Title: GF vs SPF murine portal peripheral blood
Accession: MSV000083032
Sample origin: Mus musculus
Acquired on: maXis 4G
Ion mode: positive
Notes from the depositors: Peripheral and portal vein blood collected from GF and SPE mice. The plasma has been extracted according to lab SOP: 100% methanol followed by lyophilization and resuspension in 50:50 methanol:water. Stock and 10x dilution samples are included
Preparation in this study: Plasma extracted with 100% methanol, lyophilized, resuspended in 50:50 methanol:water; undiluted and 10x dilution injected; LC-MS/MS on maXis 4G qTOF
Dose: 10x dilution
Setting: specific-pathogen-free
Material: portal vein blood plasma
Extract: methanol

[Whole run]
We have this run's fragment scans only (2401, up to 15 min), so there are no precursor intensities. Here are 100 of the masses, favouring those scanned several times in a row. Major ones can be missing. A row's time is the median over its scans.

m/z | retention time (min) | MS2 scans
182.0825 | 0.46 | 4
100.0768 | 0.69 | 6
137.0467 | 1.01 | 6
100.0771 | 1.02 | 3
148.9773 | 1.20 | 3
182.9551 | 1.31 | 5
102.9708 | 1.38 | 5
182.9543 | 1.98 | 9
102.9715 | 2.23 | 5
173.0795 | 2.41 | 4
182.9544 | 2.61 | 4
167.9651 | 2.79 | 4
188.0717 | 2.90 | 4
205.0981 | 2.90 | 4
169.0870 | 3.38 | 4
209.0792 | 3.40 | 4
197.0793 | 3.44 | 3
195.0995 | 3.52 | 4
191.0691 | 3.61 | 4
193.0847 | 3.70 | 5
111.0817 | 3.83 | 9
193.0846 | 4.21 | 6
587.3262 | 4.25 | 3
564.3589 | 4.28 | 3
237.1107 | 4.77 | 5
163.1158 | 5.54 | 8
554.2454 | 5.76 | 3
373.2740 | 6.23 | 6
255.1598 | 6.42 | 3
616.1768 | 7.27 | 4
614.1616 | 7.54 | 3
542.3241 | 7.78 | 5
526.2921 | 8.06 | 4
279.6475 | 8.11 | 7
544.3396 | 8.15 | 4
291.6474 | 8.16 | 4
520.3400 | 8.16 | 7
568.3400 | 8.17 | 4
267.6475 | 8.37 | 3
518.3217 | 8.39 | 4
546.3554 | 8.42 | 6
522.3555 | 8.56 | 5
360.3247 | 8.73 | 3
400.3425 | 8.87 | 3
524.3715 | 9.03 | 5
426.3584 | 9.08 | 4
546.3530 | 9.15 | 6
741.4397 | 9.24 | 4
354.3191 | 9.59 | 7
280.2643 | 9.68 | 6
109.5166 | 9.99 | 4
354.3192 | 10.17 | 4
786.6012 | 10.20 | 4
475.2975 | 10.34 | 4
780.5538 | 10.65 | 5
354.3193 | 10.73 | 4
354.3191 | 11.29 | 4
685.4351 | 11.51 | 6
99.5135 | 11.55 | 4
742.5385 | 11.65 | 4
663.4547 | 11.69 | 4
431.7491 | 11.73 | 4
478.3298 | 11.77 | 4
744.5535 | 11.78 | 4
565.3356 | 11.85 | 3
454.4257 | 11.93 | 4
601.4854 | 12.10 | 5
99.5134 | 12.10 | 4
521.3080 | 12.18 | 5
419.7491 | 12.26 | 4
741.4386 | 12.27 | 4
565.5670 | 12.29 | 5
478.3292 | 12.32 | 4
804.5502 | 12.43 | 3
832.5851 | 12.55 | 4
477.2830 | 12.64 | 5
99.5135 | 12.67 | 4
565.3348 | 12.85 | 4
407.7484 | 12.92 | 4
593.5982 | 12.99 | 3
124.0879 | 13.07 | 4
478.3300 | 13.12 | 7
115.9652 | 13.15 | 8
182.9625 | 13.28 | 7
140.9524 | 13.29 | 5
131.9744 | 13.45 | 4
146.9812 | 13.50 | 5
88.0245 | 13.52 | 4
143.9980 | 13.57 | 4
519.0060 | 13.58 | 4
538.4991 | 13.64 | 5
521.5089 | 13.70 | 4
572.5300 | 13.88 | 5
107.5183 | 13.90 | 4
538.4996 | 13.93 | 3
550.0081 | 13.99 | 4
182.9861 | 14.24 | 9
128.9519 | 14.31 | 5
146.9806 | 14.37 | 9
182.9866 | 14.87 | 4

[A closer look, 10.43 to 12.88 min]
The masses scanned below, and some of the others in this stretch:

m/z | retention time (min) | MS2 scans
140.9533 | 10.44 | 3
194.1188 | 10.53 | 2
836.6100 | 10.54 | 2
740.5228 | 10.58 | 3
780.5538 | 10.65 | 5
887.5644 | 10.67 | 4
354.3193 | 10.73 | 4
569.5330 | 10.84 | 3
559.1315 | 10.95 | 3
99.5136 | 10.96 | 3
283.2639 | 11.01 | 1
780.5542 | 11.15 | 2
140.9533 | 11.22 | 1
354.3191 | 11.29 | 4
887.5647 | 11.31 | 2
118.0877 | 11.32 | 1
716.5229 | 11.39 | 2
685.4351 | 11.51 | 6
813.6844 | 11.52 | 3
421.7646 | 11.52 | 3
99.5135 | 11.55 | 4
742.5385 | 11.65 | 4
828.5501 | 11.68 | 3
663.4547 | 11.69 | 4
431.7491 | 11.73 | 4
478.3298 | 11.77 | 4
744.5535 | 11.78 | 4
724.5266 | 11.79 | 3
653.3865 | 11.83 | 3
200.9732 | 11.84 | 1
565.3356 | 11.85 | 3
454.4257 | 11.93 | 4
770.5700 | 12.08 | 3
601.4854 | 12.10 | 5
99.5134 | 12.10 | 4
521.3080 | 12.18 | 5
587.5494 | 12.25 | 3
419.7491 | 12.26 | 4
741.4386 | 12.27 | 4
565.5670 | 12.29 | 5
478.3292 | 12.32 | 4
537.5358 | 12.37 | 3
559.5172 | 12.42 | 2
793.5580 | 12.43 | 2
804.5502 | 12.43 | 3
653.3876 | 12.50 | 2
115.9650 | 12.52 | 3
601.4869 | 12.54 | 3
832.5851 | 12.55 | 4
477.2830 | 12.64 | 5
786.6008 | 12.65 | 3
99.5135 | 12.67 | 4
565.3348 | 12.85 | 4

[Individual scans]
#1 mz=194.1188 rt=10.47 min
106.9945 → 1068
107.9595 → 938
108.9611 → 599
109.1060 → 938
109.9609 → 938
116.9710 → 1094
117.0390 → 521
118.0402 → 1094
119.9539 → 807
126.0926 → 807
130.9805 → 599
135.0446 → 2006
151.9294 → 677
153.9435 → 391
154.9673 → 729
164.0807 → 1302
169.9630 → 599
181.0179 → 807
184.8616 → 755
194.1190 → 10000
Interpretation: Ion formula probably C11H16NO2+. This scan alone may not settle the call.

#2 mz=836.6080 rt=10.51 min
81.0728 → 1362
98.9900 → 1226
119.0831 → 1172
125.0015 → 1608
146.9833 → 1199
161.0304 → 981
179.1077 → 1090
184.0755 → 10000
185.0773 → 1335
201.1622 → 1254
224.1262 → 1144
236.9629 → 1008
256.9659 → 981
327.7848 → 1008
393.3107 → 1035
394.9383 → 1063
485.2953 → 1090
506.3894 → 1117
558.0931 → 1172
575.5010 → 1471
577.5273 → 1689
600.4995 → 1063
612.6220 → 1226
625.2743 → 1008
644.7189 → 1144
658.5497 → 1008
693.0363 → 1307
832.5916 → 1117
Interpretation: Ion formula probably C48H85NO8P+. The selected precursor is its M+2 isotope peak.

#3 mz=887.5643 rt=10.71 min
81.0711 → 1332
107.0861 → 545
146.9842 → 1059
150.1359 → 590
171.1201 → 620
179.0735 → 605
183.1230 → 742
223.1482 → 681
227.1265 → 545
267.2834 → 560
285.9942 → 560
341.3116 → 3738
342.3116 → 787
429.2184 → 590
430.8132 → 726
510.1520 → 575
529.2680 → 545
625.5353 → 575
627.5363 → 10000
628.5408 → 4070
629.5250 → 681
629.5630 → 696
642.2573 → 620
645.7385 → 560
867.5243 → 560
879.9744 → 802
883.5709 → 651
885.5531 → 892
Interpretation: Likely formula C47H83O13P ([M+H]+, ion C47H84O13P+). Class: Glycerophospholipids.
Fragment ions: 627.5363 C41H71O4+; 146.9842 C4H4O4P+; 107.0861 C8H11+; 81.0711 C6H9+

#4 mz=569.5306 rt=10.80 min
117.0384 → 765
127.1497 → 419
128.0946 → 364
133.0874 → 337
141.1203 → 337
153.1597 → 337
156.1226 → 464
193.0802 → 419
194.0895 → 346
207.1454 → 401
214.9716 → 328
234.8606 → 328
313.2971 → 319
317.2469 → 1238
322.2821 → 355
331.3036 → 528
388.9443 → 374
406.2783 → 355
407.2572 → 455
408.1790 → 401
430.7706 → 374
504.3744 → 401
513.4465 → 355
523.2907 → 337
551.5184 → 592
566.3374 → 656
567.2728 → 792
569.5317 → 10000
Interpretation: No confident match or formula.

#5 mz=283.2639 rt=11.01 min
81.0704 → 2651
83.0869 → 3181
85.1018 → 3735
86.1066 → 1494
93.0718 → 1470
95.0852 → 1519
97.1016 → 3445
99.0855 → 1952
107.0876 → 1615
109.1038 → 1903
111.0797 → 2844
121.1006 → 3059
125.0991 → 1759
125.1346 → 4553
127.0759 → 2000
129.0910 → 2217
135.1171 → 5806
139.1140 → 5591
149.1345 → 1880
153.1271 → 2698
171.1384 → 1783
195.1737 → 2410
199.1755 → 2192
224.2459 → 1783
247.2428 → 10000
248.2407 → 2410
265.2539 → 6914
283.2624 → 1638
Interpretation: Composition C18H35O2+; not identified further.

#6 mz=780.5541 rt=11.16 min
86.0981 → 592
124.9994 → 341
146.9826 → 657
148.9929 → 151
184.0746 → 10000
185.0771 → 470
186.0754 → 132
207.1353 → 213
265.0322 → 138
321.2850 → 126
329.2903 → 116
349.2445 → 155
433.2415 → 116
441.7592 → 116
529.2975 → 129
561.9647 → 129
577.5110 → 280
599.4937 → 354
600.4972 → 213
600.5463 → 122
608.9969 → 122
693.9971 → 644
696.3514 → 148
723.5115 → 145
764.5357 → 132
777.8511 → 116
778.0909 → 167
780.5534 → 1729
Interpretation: [M+H]+ of PC 36:5, C44H78NO8P. This scan alone may not settle the call.
Fragment ions: 780.5534 precursor; 184.0746 C5H15NO4P+

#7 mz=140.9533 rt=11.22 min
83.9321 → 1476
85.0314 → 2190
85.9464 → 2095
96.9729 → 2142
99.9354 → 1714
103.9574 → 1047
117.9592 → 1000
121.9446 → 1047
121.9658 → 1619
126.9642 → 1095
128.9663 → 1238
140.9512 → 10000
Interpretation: Reads as inorganic or metal-containing ion.

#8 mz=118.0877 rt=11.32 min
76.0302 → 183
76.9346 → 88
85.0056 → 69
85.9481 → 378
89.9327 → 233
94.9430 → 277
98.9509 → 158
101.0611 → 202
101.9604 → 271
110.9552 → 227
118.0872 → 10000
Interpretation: Precursor loses NH3 to 101.0611.

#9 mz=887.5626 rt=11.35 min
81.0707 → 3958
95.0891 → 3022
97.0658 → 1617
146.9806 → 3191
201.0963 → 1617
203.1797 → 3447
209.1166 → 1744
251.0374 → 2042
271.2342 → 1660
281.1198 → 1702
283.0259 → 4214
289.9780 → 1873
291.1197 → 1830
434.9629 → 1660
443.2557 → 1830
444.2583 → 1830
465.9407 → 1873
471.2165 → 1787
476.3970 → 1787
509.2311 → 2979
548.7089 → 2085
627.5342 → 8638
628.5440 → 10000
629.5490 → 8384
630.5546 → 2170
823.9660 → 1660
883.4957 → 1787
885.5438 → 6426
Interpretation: Tentatively the lipid PI 38:4 (C47H83O13P, [M+H]+).

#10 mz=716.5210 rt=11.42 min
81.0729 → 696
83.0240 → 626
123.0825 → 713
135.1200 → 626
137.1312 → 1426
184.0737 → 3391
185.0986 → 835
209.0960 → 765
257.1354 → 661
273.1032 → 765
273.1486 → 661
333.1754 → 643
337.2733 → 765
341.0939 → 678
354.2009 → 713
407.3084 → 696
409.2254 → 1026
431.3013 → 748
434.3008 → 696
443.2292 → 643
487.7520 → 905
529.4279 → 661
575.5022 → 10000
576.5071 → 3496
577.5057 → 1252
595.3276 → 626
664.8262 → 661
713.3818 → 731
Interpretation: Composition C39H75NO8P+; not identified further.

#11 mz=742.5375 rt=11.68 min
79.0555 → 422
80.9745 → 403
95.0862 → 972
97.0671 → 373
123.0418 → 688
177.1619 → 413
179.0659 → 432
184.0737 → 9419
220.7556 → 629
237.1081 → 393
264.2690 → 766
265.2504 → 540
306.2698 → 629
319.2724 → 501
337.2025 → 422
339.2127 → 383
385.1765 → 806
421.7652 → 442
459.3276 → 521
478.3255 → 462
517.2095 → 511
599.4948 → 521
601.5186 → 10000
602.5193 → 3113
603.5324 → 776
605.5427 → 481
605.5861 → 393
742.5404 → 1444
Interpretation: Composition C41H77NO8P+; not identified further.

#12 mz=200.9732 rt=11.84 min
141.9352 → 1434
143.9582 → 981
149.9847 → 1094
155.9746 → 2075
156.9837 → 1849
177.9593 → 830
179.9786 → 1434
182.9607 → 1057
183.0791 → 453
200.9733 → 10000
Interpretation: Reads as inorganic or metal-containing ion.

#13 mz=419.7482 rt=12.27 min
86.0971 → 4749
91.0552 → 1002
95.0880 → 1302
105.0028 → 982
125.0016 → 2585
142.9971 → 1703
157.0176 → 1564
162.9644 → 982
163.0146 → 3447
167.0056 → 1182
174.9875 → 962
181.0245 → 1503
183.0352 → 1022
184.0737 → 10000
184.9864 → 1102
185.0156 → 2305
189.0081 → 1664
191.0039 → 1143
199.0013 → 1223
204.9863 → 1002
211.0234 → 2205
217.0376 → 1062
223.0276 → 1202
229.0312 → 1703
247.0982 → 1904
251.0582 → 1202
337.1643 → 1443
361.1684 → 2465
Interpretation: Unassigned.

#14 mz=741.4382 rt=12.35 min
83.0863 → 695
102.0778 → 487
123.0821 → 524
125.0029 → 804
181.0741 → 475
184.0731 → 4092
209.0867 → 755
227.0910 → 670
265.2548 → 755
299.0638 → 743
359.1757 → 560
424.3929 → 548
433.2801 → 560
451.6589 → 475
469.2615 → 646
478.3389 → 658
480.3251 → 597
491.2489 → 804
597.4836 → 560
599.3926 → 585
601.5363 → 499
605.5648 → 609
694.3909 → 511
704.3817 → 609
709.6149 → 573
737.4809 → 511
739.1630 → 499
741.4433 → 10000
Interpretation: No annotation.

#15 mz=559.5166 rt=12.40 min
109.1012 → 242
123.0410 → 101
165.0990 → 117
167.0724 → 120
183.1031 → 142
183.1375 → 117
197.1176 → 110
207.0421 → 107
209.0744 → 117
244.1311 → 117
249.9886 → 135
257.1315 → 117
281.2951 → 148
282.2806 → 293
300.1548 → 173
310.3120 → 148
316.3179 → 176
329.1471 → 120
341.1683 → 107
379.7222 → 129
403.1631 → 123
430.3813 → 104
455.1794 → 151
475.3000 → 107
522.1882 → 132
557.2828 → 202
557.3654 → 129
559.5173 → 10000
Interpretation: Composition C34H68N2NaO2+; not identified further. Another ion of the same compound would help confirm this.

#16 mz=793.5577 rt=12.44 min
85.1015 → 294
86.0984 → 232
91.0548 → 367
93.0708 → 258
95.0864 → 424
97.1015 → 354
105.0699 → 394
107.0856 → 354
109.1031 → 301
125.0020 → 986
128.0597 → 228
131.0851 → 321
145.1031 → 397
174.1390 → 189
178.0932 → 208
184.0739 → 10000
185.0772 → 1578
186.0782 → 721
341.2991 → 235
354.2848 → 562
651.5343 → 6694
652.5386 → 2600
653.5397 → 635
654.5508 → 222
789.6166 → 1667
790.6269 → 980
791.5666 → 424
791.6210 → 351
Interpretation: Ion formula probably C45H79NO8P+. The selected precursor is its M+1 isotope peak.

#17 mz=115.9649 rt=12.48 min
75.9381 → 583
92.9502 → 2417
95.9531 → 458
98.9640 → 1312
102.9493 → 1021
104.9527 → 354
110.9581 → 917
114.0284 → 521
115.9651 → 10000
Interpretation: Reads as inorganic or metal-containing ion.

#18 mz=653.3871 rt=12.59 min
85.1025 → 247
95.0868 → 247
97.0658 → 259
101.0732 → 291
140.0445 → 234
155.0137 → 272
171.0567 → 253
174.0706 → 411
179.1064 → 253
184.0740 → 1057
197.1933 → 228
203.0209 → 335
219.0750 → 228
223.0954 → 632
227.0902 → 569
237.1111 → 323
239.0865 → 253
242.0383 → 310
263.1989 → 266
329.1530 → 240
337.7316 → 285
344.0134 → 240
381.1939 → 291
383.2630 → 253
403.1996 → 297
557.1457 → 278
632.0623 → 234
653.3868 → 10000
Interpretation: Not annotated.

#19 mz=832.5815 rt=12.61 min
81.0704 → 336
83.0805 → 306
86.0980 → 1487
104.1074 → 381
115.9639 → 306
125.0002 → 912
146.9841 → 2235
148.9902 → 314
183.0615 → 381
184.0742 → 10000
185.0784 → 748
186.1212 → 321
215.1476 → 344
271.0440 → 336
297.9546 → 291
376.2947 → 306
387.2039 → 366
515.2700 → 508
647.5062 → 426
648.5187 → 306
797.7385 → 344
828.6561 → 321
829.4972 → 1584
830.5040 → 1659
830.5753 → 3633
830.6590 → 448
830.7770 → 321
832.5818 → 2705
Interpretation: Probably PC 40:7, C48H82NO8P, as [M+H]+.
Fragment ions: 832.5818 precursor; 184.0742 C5H15NO4P+; 146.9841 C4H4O4P+; 125.0002 C2H6O4P+

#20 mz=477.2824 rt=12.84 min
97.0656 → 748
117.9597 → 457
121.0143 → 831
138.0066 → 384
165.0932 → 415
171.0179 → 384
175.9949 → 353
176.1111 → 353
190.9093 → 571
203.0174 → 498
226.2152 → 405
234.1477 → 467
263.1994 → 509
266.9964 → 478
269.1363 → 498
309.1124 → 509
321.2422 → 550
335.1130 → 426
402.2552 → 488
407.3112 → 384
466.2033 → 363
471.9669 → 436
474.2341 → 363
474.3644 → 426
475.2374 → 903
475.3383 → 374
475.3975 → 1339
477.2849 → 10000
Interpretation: Unassigned.

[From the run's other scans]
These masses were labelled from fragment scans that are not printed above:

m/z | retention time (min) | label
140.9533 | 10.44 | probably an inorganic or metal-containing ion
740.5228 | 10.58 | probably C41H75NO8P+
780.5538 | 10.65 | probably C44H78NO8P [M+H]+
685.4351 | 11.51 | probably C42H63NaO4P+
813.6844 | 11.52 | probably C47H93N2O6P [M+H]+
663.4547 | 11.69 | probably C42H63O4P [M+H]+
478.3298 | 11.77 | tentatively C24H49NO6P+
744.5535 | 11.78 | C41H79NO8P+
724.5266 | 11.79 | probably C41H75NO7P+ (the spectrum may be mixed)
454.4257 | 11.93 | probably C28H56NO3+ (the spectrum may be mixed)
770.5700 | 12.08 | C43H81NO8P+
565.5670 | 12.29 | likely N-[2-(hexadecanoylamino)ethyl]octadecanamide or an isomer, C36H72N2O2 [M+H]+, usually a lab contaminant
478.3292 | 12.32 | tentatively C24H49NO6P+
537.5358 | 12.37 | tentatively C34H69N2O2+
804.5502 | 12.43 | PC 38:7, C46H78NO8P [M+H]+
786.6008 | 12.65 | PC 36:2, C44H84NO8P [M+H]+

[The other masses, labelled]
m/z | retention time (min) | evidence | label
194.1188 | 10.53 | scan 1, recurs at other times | tentatively C11H16NO2+ (perhaps background, or a peak's tail)
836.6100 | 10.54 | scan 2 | perhaps an isotope peak of C48H85NO8P+
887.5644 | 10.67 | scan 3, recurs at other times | probably C47H83O13P [M+H]+ (perhaps background, or a peak's tail)
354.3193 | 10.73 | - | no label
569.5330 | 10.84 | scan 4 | no label
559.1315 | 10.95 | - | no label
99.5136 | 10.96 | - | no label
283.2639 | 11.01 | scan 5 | probably C18H35O2+
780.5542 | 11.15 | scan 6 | likely PC 36:5, C44H78NO8P [M+H]+
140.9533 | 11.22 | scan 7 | probably an inorganic or metal-containing ion
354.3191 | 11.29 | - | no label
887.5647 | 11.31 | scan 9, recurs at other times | tentatively PI 38:4, C47H83O13P [M+H]+ (perhaps background, or a peak's tail)
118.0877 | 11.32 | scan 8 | no label
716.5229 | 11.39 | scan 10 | probably C39H75NO8P+
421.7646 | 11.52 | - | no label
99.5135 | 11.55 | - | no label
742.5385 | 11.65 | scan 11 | probably C41H77NO8P+
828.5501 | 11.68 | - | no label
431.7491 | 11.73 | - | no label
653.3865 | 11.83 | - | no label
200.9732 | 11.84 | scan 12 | probably an inorganic or metal-containing ion
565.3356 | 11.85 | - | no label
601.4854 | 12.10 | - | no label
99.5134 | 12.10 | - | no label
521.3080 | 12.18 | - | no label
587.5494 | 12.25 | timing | probably [M+Na]+ of the molecule that gives 565.5670 (likely N-[2-(hexadecanoylamino)ethyl]octadecanamide or an isomer), usually a lab contaminant
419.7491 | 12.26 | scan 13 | no label
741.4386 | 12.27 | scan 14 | no label
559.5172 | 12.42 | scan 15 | probably C34H68N2NaO2+
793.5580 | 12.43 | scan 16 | perhaps an isotope peak of C45H79NO8P+
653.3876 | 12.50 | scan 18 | no label
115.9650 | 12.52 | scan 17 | probably an inorganic or metal-containing ion
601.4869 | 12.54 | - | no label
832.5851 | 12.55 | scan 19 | likely PC 40:7, C48H82NO8P [M+H]+
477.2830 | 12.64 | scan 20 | no label
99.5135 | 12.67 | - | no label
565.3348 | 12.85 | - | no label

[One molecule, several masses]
- At 12.29 min, 2 masses probably come from one molecule, likely N-[2-(hexadecanoylamino)ethyl]octadecanamide or an isomer (C36H72N2O2), usually a lab contaminant: 565.5670 [M+H]+ and 587.5494 [M+Na]+.